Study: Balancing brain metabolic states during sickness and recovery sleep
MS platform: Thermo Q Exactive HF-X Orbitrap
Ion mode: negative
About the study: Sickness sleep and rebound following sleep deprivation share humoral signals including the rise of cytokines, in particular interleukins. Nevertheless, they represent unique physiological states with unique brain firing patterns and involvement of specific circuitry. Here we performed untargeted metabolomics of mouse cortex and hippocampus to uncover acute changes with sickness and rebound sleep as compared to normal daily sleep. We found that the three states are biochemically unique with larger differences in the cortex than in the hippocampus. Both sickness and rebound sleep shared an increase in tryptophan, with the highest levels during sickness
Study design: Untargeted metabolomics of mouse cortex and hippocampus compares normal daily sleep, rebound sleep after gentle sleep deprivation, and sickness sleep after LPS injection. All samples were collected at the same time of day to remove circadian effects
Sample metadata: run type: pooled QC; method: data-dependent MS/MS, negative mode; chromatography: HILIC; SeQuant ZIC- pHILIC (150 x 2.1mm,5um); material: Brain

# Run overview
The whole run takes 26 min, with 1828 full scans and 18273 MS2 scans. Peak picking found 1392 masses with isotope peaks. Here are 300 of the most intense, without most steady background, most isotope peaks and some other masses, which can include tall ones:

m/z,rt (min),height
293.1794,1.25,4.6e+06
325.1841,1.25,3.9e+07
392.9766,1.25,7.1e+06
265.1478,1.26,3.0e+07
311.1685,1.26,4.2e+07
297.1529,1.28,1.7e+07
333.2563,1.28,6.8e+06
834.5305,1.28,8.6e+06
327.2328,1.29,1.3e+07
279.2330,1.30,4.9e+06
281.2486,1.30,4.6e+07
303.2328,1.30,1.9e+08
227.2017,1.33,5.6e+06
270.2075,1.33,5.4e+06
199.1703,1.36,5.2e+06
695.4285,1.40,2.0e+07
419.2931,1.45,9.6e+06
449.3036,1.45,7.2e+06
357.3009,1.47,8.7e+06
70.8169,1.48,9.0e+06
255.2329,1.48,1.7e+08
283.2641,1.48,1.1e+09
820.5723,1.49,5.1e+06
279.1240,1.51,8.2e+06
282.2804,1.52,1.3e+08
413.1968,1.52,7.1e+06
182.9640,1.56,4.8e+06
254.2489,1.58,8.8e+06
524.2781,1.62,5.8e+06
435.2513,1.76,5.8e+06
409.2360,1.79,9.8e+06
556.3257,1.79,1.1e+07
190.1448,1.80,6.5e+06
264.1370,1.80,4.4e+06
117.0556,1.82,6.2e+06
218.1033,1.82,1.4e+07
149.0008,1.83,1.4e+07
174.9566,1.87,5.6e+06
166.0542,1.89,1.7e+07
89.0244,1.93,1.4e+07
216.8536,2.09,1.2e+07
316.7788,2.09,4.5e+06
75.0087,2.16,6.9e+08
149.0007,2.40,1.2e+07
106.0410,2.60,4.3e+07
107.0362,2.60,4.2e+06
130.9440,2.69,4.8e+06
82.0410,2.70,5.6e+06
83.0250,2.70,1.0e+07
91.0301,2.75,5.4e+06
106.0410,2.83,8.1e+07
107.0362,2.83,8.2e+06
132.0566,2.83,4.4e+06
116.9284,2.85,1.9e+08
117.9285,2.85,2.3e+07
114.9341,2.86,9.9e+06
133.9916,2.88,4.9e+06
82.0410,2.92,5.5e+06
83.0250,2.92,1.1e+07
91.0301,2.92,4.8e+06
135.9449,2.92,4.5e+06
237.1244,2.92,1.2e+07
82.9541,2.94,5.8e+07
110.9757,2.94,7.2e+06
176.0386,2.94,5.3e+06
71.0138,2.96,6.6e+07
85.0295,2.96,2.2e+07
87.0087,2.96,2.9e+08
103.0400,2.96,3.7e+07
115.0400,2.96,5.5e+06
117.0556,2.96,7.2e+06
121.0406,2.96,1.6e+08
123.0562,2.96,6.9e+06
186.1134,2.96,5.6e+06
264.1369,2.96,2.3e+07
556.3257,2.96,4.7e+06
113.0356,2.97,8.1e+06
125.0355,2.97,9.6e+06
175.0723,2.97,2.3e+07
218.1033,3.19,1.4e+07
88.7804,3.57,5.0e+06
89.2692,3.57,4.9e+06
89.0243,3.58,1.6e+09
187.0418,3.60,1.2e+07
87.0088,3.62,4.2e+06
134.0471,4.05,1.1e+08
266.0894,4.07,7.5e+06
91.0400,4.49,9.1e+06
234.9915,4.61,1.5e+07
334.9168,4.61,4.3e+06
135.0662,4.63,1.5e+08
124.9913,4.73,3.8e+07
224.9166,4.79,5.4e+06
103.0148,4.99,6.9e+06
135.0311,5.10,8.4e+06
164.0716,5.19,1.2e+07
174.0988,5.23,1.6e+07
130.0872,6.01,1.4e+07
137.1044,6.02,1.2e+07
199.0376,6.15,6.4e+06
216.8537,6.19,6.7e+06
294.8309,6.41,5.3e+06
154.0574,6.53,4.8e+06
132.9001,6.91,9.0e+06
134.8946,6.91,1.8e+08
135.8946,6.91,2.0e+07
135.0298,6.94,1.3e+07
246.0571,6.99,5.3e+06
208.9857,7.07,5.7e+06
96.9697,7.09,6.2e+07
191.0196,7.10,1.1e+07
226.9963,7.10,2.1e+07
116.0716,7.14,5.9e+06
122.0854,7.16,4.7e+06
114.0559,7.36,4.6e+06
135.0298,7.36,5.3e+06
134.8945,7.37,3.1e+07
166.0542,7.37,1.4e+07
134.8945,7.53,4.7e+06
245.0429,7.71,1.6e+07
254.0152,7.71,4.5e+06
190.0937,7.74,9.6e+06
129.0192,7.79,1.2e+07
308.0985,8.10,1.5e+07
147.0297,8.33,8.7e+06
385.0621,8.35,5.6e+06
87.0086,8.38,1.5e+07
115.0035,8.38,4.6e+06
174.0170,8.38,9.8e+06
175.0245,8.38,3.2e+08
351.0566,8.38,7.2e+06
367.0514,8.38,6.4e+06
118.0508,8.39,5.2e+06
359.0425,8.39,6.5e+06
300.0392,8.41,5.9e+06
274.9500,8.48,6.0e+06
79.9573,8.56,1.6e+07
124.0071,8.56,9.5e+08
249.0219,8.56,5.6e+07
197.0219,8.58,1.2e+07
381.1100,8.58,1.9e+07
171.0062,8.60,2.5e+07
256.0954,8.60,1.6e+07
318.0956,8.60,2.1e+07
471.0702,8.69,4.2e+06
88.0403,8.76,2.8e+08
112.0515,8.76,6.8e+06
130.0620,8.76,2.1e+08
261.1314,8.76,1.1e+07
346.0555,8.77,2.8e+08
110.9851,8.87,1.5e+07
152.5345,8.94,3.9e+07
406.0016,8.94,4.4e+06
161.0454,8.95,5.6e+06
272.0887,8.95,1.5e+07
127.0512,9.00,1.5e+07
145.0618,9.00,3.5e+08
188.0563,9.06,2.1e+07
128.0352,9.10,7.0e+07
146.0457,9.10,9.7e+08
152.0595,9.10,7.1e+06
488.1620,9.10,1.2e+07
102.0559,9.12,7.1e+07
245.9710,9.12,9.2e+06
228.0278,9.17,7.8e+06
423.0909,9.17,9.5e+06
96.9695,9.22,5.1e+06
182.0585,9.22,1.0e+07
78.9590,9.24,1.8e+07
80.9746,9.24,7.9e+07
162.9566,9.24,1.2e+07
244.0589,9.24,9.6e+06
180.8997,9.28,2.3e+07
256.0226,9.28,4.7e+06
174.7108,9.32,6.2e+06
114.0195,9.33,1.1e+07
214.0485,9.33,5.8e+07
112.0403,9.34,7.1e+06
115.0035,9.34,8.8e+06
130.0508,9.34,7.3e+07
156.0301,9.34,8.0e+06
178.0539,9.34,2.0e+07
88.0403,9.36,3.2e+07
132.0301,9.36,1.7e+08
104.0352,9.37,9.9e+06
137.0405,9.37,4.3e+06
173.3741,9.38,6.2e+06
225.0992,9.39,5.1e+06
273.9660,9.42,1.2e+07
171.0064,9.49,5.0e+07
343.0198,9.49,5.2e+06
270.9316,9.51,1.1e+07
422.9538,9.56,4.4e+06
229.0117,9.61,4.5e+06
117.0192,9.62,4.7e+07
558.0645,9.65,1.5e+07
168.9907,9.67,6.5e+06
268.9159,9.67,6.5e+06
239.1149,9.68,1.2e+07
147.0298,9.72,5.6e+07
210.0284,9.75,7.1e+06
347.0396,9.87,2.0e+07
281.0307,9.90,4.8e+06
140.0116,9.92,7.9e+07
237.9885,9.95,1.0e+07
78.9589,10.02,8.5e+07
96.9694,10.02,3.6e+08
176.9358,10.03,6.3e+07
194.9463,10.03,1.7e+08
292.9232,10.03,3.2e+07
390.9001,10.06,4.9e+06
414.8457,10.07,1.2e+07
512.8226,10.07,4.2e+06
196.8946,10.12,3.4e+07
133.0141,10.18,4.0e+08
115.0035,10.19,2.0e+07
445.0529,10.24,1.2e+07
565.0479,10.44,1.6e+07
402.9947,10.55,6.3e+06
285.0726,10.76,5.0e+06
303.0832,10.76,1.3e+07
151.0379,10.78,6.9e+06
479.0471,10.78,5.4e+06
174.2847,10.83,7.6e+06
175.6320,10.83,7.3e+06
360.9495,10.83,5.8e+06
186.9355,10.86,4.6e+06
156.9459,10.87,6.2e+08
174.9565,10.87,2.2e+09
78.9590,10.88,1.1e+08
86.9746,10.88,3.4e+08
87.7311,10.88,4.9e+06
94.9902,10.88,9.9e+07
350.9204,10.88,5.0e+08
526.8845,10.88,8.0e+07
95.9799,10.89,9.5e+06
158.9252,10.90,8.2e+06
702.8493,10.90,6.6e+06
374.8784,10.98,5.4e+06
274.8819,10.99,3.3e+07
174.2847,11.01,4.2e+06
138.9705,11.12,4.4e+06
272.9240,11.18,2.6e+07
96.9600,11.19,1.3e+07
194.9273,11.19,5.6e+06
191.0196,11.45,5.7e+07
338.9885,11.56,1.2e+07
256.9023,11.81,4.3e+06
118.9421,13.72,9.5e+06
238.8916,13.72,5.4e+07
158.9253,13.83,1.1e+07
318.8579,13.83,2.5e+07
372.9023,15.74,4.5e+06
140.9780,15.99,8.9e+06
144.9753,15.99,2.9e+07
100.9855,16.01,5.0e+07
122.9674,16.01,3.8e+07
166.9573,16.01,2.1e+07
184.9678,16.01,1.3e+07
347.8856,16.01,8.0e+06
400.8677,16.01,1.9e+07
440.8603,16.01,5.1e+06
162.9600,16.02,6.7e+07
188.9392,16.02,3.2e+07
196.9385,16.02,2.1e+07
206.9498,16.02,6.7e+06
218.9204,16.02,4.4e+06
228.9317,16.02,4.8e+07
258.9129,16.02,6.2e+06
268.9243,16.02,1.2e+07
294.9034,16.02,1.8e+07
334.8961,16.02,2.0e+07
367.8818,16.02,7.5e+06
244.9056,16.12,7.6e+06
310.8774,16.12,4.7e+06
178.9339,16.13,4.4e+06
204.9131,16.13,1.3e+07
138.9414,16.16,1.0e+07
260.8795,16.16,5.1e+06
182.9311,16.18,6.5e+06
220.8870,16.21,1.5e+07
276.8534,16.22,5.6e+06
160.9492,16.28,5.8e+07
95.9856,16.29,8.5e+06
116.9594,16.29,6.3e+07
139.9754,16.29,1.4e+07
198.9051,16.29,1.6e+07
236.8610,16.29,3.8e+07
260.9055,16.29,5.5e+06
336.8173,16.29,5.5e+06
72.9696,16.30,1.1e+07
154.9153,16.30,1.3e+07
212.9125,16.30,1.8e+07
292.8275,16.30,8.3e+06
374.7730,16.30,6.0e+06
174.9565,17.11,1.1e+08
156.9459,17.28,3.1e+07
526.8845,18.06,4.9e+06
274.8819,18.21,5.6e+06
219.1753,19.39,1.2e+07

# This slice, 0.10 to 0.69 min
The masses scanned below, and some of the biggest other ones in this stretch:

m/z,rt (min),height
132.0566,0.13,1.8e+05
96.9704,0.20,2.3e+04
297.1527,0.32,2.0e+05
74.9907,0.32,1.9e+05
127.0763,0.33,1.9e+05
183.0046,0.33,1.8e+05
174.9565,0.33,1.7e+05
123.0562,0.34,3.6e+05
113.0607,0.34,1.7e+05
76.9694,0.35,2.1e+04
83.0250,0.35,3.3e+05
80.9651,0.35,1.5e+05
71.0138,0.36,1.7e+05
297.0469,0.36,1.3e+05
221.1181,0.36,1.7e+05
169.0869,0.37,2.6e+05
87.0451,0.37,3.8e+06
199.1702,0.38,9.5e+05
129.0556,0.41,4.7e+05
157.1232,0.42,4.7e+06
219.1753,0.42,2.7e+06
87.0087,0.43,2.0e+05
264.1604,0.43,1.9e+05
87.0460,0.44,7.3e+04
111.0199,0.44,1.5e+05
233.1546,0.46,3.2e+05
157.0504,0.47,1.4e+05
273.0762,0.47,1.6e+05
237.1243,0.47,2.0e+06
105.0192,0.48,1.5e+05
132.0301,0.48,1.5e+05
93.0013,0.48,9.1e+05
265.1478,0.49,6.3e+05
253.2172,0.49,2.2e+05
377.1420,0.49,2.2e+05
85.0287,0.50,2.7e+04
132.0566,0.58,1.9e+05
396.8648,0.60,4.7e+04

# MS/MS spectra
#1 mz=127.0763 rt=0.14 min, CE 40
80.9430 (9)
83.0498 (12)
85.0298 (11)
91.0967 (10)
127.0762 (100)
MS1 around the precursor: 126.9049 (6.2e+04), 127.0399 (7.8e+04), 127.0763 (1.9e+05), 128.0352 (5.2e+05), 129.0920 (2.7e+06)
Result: Ion C7H11O2-, likely [M-H]- of C7H12O2; structure open. Confidence 0.83. The spectrum may be mixed.
Chance of each structure for C7H12O2 [M-H]-:
  0.18 2-heptenoic acid, CCCCC=CC(=O)O
  0.17 Cyclohexanecarboxylic acid, O=C(O)C1CCCCC1
  0.06 3-Methyl-2-hexenoic acid, CCCC(C)=CC(=O)O
  0.59 something else
Peaks:
  127.0762 precursor
  85.0298 C4H5O2- loss of C3H6
  83.0498 C5H7O- loss of C2H4O

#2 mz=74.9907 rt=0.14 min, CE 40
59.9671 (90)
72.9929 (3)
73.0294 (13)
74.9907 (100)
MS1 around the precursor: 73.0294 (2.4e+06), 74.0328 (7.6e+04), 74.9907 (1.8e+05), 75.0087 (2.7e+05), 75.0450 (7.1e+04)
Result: Ion C2H3OS-, likely [M-H]- of C2H4OS; structure open. Confidence 0.88. The spectrum may be mixed.
Chance of each structure for C2H4OS [M-H]-:
  0.43 Thioacetic acid, CC(=O)S
  0.57 something else

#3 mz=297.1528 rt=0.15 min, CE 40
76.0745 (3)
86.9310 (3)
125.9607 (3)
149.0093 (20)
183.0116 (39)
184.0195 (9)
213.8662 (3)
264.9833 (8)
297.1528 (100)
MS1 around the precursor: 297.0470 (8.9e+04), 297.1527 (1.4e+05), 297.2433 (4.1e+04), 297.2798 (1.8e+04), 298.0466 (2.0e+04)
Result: Composition C16H25O3S-; not identified further. Confidence 0.97. Likely class: Benzene and substituted derivatives.
Peaks:
  297.1528 precursor
  184.0195 C8H8O3S-•
  183.0116 C8H7O3S- loss of C8H18

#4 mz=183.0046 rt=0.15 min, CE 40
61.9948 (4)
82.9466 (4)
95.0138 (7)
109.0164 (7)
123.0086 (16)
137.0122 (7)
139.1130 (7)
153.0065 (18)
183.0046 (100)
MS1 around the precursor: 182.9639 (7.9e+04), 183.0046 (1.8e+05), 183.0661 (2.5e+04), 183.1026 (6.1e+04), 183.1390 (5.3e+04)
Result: Putatively 2,4-Dinitrophenol (C6H4N2O5, [M-H]-): O=[N+]([O-])c1ccc(O)c([N+](=O)[O-])c1.
Peaks:
  183.0046 precursor
  109.0164 C5H3NO2-•
  95.0138 C5H3O2- loss of CN2O3

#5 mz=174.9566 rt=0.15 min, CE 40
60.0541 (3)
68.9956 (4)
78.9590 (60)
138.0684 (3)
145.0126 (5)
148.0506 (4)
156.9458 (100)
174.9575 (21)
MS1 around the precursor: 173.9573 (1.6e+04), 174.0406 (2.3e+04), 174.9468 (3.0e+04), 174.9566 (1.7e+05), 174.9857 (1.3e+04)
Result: Tentatively Medronic acid, O=P(O)(O)CP(=O)(O)O or a related isomer (CH6O6P2, [M-H]-). Confidence 0.51.
Chance of each structure for CH6O6P2 [M-H]-:
  0.46 Medronic acid, O=P(O)(O)CP(=O)(O)O
  0.04 [hydroxy(hydroxymethyl)phosphoryl]phosphonic acid, O=P(O)(O)P(=O)(O)CO
  0.50 something else
Peaks:
  174.9575 precursor
  156.9458 CH3O5P2- loss of H2O
  78.9590 O3P- loss of CH5O3P

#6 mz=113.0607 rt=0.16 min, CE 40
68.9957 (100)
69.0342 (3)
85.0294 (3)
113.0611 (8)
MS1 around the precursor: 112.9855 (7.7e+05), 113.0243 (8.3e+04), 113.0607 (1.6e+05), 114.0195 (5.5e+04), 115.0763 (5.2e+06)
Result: Ion C6H9O2-, likely [M-H]- of C6H10O2; structure open. Much of the strong signal is not assigned to this ion. The spectrum may be mixed.

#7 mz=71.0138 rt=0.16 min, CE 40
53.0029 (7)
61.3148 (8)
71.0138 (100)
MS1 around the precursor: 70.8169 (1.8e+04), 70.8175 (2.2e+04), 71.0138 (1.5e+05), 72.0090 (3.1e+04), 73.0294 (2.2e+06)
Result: Composition C3H3O2-; not identified further. May be an in-source fragment.

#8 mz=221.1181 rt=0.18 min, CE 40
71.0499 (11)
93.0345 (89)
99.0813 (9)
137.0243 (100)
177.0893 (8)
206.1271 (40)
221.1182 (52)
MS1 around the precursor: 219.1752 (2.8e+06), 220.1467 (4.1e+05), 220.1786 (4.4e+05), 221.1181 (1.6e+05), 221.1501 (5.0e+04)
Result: Tentatively Hexyl salicylate, CCCCCCOC(=O)c1ccccc1O or a related isomer (C13H18O3, [M-H]-). Confidence 0.51. Likely class: Benzene and substituted derivatives. The spectrum may be mixed.
Chance of each structure for C13H18O3 [M-H]-:
  0.39 Hexyl salicylate, CCCCCCOC(=O)c1ccccc1O
  0.61 something else
Peaks:
  221.1182 precursor
  137.0243 C7H5O3- loss of C6H12
  99.0813 C6H11O- loss of C7H6O2
  93.0345 C6H5O- loss of C7H12O2
  71.0499 C4H7O- loss of C9H10O2

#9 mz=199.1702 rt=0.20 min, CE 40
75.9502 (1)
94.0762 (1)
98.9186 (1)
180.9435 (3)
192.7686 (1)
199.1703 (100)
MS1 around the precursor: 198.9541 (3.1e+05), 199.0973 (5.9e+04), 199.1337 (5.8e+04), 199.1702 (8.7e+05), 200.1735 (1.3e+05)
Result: Composition C12H23O2-; not identified further.

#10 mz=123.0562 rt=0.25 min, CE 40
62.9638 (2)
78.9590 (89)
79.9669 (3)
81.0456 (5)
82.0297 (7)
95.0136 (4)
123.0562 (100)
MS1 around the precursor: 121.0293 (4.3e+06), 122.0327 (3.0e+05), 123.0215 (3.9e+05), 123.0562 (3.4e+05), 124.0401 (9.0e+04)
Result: Ion C6H7N2O-, likely [M-H]- of C6H8N2O; structure open. The spectrum may be mixed.

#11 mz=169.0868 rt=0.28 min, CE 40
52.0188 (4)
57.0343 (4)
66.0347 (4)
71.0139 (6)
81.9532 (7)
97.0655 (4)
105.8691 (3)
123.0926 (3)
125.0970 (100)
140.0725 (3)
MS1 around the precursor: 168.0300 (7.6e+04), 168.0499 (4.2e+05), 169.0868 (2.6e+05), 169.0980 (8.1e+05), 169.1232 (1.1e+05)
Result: Ion C9H13O3-, likely [M-H]- of C9H14O3; structure open. Confidence 0.97.
Chance of each structure for C9H14O3 [M-H]-:
  0.07 CC(=O)C1CC(C(=O)O)C1(C)C
  0.07 2,2-dimethyl-4-oxocyclohexane-1-carboxylic acid, CC1(C)CC(=O)CCC1C(=O)O
  0.05 3,3-dimethyl-4-oxocyclohexane-1-carboxylic acid, CC1(C)CC(C(=O)O)CCC1=O
  0.04 2,2-dimethyl-5-oxocyclohexane-1-carboxylic acid, CC1(C)CCC(=O)CC1C(=O)O
  0.03 1-methyl-2-oxabicyclo[2.2.2]octane-3-carboxylic acid, CC12CCC(CC1)C(C(=O)O)O2
  0.74 something else
Peaks:
  125.0970 C8H13O- loss of CO2
  97.0655 C6H9O- loss of C3H4O2
  71.0139 C3H3O2- loss of C6H10O
  57.0343 C3H5O- loss of C6H8O2

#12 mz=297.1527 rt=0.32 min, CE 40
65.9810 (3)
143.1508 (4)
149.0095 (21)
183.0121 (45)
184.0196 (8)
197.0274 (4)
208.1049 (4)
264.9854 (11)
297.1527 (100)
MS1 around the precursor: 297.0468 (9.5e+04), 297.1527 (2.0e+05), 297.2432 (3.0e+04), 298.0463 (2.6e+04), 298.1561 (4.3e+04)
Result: Composition C16H25O3S-; not identified further. Confidence 0.97.
Peaks:
  297.1527 precursor
  197.0274 C9H9O3S- loss of C7H16
  184.0196 C8H8O3S-•
  183.0121 C8H7O3S- loss of C8H18

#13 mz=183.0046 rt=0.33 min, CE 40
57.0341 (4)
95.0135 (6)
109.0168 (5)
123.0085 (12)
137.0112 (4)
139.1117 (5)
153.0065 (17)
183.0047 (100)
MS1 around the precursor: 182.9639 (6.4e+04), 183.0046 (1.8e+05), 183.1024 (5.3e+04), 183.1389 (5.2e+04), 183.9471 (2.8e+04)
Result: [M-H]-, C6H4N2O5, O=[N+]([O-])c1ccc(O)c([N+](=O)[O-])c1, 2,4-Dinitrophenol [level 2].
Peaks:
  183.0047 precursor
  109.0168 C5H3NO2-•
  95.0135 C5H3O2- loss of CN2O3

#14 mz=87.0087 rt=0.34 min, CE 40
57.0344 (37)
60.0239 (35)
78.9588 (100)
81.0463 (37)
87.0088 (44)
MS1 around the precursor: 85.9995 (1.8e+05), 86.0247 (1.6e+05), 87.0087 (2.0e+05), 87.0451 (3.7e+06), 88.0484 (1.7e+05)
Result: Ion C3H3O3-, likely [M-H]- of C3H4O3; structure open. The spectrum may be mixed.

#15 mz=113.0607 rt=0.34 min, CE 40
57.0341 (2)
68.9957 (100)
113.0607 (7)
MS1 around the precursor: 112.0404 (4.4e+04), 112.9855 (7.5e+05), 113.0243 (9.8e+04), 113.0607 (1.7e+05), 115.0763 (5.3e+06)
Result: Ion C6H9O2-, likely [M-H]- of C6H10O2; structure open. Much of the strong signal is not assigned to this ion. The spectrum may be mixed.

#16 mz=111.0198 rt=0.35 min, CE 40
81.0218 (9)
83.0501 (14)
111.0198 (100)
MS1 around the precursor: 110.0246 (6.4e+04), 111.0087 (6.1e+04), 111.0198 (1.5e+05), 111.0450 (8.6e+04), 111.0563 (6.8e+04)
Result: Ion C4H3N2O2-, likely [M-H]- of C4H4N2O2; structure open. The spectrum may be mixed.

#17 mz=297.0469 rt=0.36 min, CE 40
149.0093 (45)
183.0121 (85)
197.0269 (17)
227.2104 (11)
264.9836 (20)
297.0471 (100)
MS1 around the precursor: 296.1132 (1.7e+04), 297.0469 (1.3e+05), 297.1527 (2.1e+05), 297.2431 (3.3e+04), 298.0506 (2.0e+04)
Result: Tentative composition C10H17O6S2-. Confidence 0.60. The spectrum may be mixed.
Peaks:
  297.0471 precursor
  197.0269 C9H9O3S-
  183.0121 C8H7O3S-

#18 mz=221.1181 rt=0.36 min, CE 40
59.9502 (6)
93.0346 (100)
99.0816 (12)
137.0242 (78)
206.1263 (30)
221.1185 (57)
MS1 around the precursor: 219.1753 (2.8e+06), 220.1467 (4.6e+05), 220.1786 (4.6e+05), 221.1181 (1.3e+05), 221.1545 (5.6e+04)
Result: Tentatively Hexyl salicylate, CCCCCCOC(=O)c1ccccc1O or a related isomer (C13H18O3, [M-H]-). Confidence 0.51. The spectrum may be mixed.
Chance of each structure for C13H18O3 [M-H]-:
  0.39 Hexyl salicylate, CCCCCCOC(=O)c1ccccc1O
  0.61 something else
Peaks:
  221.1185 precursor
  137.0242 C7H5O3- loss of C6H12
  99.0816 C6H11O- loss of C7H6O2
  93.0346 C6H5O- loss of C7H12O2

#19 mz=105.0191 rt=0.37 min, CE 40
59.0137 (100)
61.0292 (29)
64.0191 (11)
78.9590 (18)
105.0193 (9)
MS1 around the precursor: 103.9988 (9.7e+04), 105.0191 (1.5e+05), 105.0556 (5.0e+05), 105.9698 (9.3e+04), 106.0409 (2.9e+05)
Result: Composition C3H5O4-; not identified further. Confidence 1.00.
Peaks:
  105.0193 precursor
  61.0292 C2H5O2- loss of CO2
  59.0137 C2H3O2- loss of CH2O2

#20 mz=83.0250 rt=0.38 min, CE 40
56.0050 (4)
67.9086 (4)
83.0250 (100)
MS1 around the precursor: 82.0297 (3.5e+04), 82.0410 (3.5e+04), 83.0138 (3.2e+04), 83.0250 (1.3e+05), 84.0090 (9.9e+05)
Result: Composition C3H3N2O-; not identified further. A better scan would help confirm this.

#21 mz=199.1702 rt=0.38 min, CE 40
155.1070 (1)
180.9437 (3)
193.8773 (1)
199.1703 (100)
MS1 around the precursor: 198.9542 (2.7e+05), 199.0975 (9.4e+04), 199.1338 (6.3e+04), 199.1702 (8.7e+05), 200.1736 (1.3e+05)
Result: Composition C12H23O2-; not identified further.

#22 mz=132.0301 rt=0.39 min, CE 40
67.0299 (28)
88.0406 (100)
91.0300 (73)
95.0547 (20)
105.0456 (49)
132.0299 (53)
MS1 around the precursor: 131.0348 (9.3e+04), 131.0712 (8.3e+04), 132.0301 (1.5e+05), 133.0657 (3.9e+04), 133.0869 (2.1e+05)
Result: Composition C4H6NO4-; not identified further.

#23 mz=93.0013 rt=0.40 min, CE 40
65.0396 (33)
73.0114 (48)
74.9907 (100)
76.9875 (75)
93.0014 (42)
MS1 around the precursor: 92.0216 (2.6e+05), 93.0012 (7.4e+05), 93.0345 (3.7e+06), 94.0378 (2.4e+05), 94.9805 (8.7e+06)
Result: Tentative composition C2H5O2S-. This ion alone may not settle the call. The spectrum may be mixed.

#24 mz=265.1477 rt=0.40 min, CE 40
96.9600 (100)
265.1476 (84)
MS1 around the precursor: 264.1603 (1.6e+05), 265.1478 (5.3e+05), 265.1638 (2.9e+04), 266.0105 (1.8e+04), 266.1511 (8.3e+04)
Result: Ion C12H25O4S-, likely [M-H]- of C12H26O4S; structure open. Confidence 0.97. Likely class: Organic sulfuric acids and derivatives.
Peaks:
  265.1476 precursor
  96.9600 HO4S- loss of C12H24

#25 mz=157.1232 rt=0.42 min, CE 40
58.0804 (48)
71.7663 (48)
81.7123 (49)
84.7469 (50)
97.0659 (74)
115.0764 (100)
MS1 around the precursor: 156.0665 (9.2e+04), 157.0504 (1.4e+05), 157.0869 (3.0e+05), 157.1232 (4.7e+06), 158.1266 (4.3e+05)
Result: Ion C9H17O2-, likely [M-H]- of C9H18O2; structure open. Much of the strong signal is not assigned to this ion.

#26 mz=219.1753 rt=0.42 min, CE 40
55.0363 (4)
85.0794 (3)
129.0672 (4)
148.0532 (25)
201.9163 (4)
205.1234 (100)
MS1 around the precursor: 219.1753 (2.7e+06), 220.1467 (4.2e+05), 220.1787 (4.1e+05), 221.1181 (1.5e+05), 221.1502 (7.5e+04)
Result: Tentative composition C15H23O-. Much of the strong signal is not assigned to this ion.

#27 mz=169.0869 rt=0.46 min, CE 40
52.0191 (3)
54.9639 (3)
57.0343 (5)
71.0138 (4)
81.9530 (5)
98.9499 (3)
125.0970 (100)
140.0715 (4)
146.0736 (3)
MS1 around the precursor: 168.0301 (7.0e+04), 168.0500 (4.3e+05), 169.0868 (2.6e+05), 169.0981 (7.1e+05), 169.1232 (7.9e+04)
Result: Ion C9H13O3-, likely [M-H]- of C9H14O3; structure open. Confidence 0.96.
Chance of each structure for C9H14O3 [M-H]-:
  0.07 CC(=O)C1CC(C(=O)O)C1(C)C
  0.07 2,2-dimethyl-4-oxocyclohexane-1-carboxylic acid, CC1(C)CC(=O)CCC1C(=O)O
  0.05 3,3-dimethyl-4-oxocyclohexane-1-carboxylic acid, CC1(C)CC(C(=O)O)CCC1=O
  0.04 2,2-dimethyl-5-oxocyclohexane-1-carboxylic acid, CC1(C)CCC(=O)CC1C(=O)O
  0.03 1-methyl-2-oxabicyclo[2.2.2]octane-3-carboxylic acid, CC12CCC(CC1)C(C(=O)O)O2
  0.74 something else
Peaks:
  125.0970 C8H13O- loss of CO2
  71.0138 C3H3O2- loss of C6H10O
  57.0343 C3H5O- loss of C6H8O2

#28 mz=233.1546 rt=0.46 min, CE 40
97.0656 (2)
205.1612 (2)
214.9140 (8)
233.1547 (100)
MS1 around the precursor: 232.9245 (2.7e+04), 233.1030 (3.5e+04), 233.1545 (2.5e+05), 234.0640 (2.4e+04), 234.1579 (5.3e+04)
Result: Ion C15H21O2-, likely [M-H]- of C15H22O2; structure open.

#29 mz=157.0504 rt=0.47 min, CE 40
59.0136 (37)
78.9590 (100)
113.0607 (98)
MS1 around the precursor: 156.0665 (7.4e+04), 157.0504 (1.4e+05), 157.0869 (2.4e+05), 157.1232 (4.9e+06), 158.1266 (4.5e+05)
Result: Composition C7H9O4-; not identified further. Confidence 0.98. The spectrum may be mixed.
Peaks:
  113.0607 C6H9O2- loss of CO2
  59.0136 C2H3O2- loss of C5H6O2

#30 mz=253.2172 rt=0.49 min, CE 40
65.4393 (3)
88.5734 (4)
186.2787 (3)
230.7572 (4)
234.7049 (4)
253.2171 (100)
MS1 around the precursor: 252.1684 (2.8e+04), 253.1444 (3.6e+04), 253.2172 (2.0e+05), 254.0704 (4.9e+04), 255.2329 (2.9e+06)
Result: Composition C16H29O2-; not identified further. A better scan would help confirm this.

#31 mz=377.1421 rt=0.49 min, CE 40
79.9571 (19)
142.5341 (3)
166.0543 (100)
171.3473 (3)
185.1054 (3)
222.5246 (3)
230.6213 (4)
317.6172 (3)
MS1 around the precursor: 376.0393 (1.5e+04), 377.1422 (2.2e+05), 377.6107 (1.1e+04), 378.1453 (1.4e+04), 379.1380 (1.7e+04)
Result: Tentative composition C12H29N2O7S2-. Confidence 0.52.
Peaks:
  166.0543 C5H12NO3S-

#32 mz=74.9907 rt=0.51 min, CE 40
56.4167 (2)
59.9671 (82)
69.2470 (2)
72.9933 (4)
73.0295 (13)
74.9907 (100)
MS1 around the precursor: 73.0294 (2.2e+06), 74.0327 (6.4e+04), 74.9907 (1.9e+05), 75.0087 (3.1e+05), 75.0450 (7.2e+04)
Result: Ion C2H3OS-, likely [M-H]- of C2H4OS; structure open. Confidence 0.88. The spectrum may be mixed.
Chance of each structure for C2H4OS [M-H]-:
  0.43 Thioacetic acid, CC(=O)S
  0.57 something else

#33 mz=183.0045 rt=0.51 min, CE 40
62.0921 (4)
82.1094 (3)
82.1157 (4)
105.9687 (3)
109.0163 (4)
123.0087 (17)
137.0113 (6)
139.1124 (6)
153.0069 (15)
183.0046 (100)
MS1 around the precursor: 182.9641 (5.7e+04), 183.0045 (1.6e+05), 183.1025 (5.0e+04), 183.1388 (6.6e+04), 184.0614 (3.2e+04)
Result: Ion C6H3N2O5-, likely [M-H]- of C6H4N2O5; structure open. The spectrum may be mixed.

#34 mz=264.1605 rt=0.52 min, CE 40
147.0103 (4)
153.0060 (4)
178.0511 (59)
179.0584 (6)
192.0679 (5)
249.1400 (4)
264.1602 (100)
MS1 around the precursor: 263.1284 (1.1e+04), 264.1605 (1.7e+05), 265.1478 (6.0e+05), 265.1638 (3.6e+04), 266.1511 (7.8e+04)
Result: Ion C15H22NO3-, likely [M-H]- of C15H23NO3; structure open. Confidence 0.98.
Peaks:
  264.1602 precursor
  179.0584 C9H9NO3-•
  178.0511 C9H8NO3- loss of C6H14

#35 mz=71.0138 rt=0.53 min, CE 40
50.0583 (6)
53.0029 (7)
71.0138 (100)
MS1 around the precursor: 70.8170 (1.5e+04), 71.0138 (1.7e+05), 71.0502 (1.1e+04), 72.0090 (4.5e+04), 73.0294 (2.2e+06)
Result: Composition C3H3O2-; not identified further. May be an in-source fragment. Confidence 0.97.
Peaks:
  71.0138 precursor
  53.0029 C3HO- loss of H2O

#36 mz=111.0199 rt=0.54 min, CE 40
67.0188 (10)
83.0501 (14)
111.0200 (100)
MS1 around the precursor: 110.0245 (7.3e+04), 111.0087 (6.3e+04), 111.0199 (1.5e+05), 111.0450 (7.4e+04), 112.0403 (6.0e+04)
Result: Ion C4H3N2O2-, likely [M-H]- of C4H4N2O2; structure open. The spectrum may be mixed.

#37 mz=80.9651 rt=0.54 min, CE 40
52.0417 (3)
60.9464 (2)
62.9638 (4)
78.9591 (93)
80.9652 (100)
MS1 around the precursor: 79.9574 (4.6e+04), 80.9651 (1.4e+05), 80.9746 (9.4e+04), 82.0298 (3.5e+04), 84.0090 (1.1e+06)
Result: Reads as inorganic or metal-containing ion. Confidence 0.65.

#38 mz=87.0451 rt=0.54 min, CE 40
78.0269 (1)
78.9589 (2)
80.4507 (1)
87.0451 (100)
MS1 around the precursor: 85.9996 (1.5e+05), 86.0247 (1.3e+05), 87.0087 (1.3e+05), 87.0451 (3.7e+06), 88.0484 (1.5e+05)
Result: Composition C4H7O2-; not identified further. A better scan would help confirm this.

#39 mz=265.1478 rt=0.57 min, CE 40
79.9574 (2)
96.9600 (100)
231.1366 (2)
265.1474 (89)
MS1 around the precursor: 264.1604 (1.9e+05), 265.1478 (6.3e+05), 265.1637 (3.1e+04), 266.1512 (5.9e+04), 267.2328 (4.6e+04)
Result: Ion C12H25O4S-, likely [M-H]- of C12H26O4S; structure open. Confidence 0.95. Likely class: Organic sulfuric acids and derivatives.
Peaks:
  265.1474 precursor
  96.9600 HO4S- loss of C12H24

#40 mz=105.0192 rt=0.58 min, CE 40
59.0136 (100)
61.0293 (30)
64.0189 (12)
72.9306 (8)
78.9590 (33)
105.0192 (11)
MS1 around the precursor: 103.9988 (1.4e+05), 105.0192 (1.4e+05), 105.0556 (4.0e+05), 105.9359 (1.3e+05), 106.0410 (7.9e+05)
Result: Composition C3H5O4-; not identified further. Confidence 1.00.
Peaks:
  105.0192 precursor
  61.0293 C2H5O2- loss of CO2
  59.0136 C2H3O2- loss of CH2O2

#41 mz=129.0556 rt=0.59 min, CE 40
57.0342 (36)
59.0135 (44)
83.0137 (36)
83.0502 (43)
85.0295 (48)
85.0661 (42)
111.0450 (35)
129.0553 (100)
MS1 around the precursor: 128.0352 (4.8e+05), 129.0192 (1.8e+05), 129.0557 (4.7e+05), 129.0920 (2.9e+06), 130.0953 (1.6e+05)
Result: Composition C6H9O3-; not identified further. Confidence 1.00.
Peaks:
  129.0553 precursor
  111.0450 C6H7O2- loss of H2O
  85.0661 C5H9O- loss of CO2
  85.0295 C4H5O2- loss of C2H4O
  83.0502 C5H7O- loss of CH2O2
  83.0137 C4H3O2- loss of C2H6O
  59.0135 C2H3O2- loss of C4H6O
  57.0342 C3H5O- loss of C3H4O2

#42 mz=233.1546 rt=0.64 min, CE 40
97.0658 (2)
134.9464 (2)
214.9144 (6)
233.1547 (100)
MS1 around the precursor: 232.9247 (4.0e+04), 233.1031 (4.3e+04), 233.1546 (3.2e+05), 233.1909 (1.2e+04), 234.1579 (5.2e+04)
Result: Tentative composition C15H21O2-.

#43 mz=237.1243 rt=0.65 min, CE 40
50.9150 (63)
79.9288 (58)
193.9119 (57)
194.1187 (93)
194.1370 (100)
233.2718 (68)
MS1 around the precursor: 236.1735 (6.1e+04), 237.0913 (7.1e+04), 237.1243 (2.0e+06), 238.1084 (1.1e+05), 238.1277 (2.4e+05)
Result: Tentative composition C12H17N2O3-. Much of the strong signal is not assigned to this ion.

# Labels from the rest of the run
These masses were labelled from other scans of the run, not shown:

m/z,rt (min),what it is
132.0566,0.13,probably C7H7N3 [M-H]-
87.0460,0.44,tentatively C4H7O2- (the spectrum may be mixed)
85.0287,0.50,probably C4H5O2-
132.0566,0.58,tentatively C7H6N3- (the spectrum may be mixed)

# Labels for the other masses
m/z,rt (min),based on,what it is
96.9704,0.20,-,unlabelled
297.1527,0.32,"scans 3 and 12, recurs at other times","C16H25O3S- (perhaps background, or a peak's tail)"
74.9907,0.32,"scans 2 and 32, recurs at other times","probably C2H4OS [M-H]- (the spectrum may be mixed) (perhaps background, or a peak's tail)"
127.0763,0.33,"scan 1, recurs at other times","probably C7H12O2 [M-H]- (the spectrum may be mixed) (perhaps background, or a peak's tail)"
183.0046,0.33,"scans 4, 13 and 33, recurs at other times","putatively 2,4-Dinitrophenol, C6H4N2O5 [M-H]- (perhaps background, or a peak's tail)"
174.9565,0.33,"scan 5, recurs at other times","tentatively Medronic acid or an isomer, CH6O6P2 [M-H]- (perhaps background, or a peak's tail)"
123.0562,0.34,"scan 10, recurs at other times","probably C6H8N2O [M-H]- (the spectrum may be mixed) (perhaps background, or a peak's tail)"
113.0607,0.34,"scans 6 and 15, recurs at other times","probably C6H10O2 [M-H]- (the spectrum may be mixed) (perhaps background, or a peak's tail)"
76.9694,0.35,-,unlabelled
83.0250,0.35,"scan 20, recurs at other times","probably C3H3N2O- (perhaps background, or a peak's tail)"
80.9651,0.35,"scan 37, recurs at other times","probably an inorganic or metal-containing ion (perhaps background, or a peak's tail)"
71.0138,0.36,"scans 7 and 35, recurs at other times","probably C3H3O2- (perhaps background, or a peak's tail)"
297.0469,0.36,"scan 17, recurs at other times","tentatively C10H17O6S2- (the spectrum may be mixed) (perhaps background, or a peak's tail)"
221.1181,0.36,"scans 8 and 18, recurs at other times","tentatively Hexyl salicylate or an isomer, C13H18O3 [M-H]- (the spectrum may be mixed) (perhaps background, or a peak's tail)"
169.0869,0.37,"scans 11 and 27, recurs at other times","probably C9H14O3 [M-H]- (perhaps background, or a peak's tail)"
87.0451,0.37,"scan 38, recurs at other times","probably C4H7O2- (perhaps background, or a peak's tail)"
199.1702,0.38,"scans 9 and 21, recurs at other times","probably C12H23O2- (perhaps background, or a peak's tail)"
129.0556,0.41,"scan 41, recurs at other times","C6H9O3- (perhaps background, or a peak's tail)"
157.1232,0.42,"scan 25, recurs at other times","probably C9H18O2 [M-H]- (the spectrum may be mixed) (perhaps background, or a peak's tail)"
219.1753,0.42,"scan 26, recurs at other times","tentatively C15H23O- (the spectrum may be mixed) (perhaps background, or a peak's tail)"
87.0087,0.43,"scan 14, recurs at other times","probably C3H4O3 [M-H]- (the spectrum may be mixed) (perhaps background, or a peak's tail)"
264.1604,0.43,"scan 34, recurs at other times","probably C15H23NO3 [M-H]- (perhaps background, or a peak's tail)"
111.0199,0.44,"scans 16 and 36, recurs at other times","probably C4H4N2O2 [M-H]- (the spectrum may be mixed) (perhaps background, or a peak's tail)"
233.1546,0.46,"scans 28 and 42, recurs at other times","probably C15H22O2 [M-H]- (perhaps background, or a peak's tail)"
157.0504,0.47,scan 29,C7H9O4- (the spectrum may be mixed)
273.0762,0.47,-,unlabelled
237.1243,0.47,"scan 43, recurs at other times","tentatively C12H17N2O3- (the spectrum may be mixed) (perhaps background, or a peak's tail)"
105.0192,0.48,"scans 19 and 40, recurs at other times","C3H5O4- (perhaps background, or a peak's tail)"
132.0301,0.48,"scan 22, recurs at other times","probably C4H6NO4- (perhaps background, or a peak's tail)"
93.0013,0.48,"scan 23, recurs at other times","tentatively C2H5O2S- (the spectrum may be mixed) (perhaps background, or a peak's tail)"
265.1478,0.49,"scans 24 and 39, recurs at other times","probably C12H26O4S [M-H]- (perhaps background, or a peak's tail)"
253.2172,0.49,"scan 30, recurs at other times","probably C16H29O2- (perhaps background, or a peak's tail)"
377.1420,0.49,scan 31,tentatively C12H29N2O7S2-
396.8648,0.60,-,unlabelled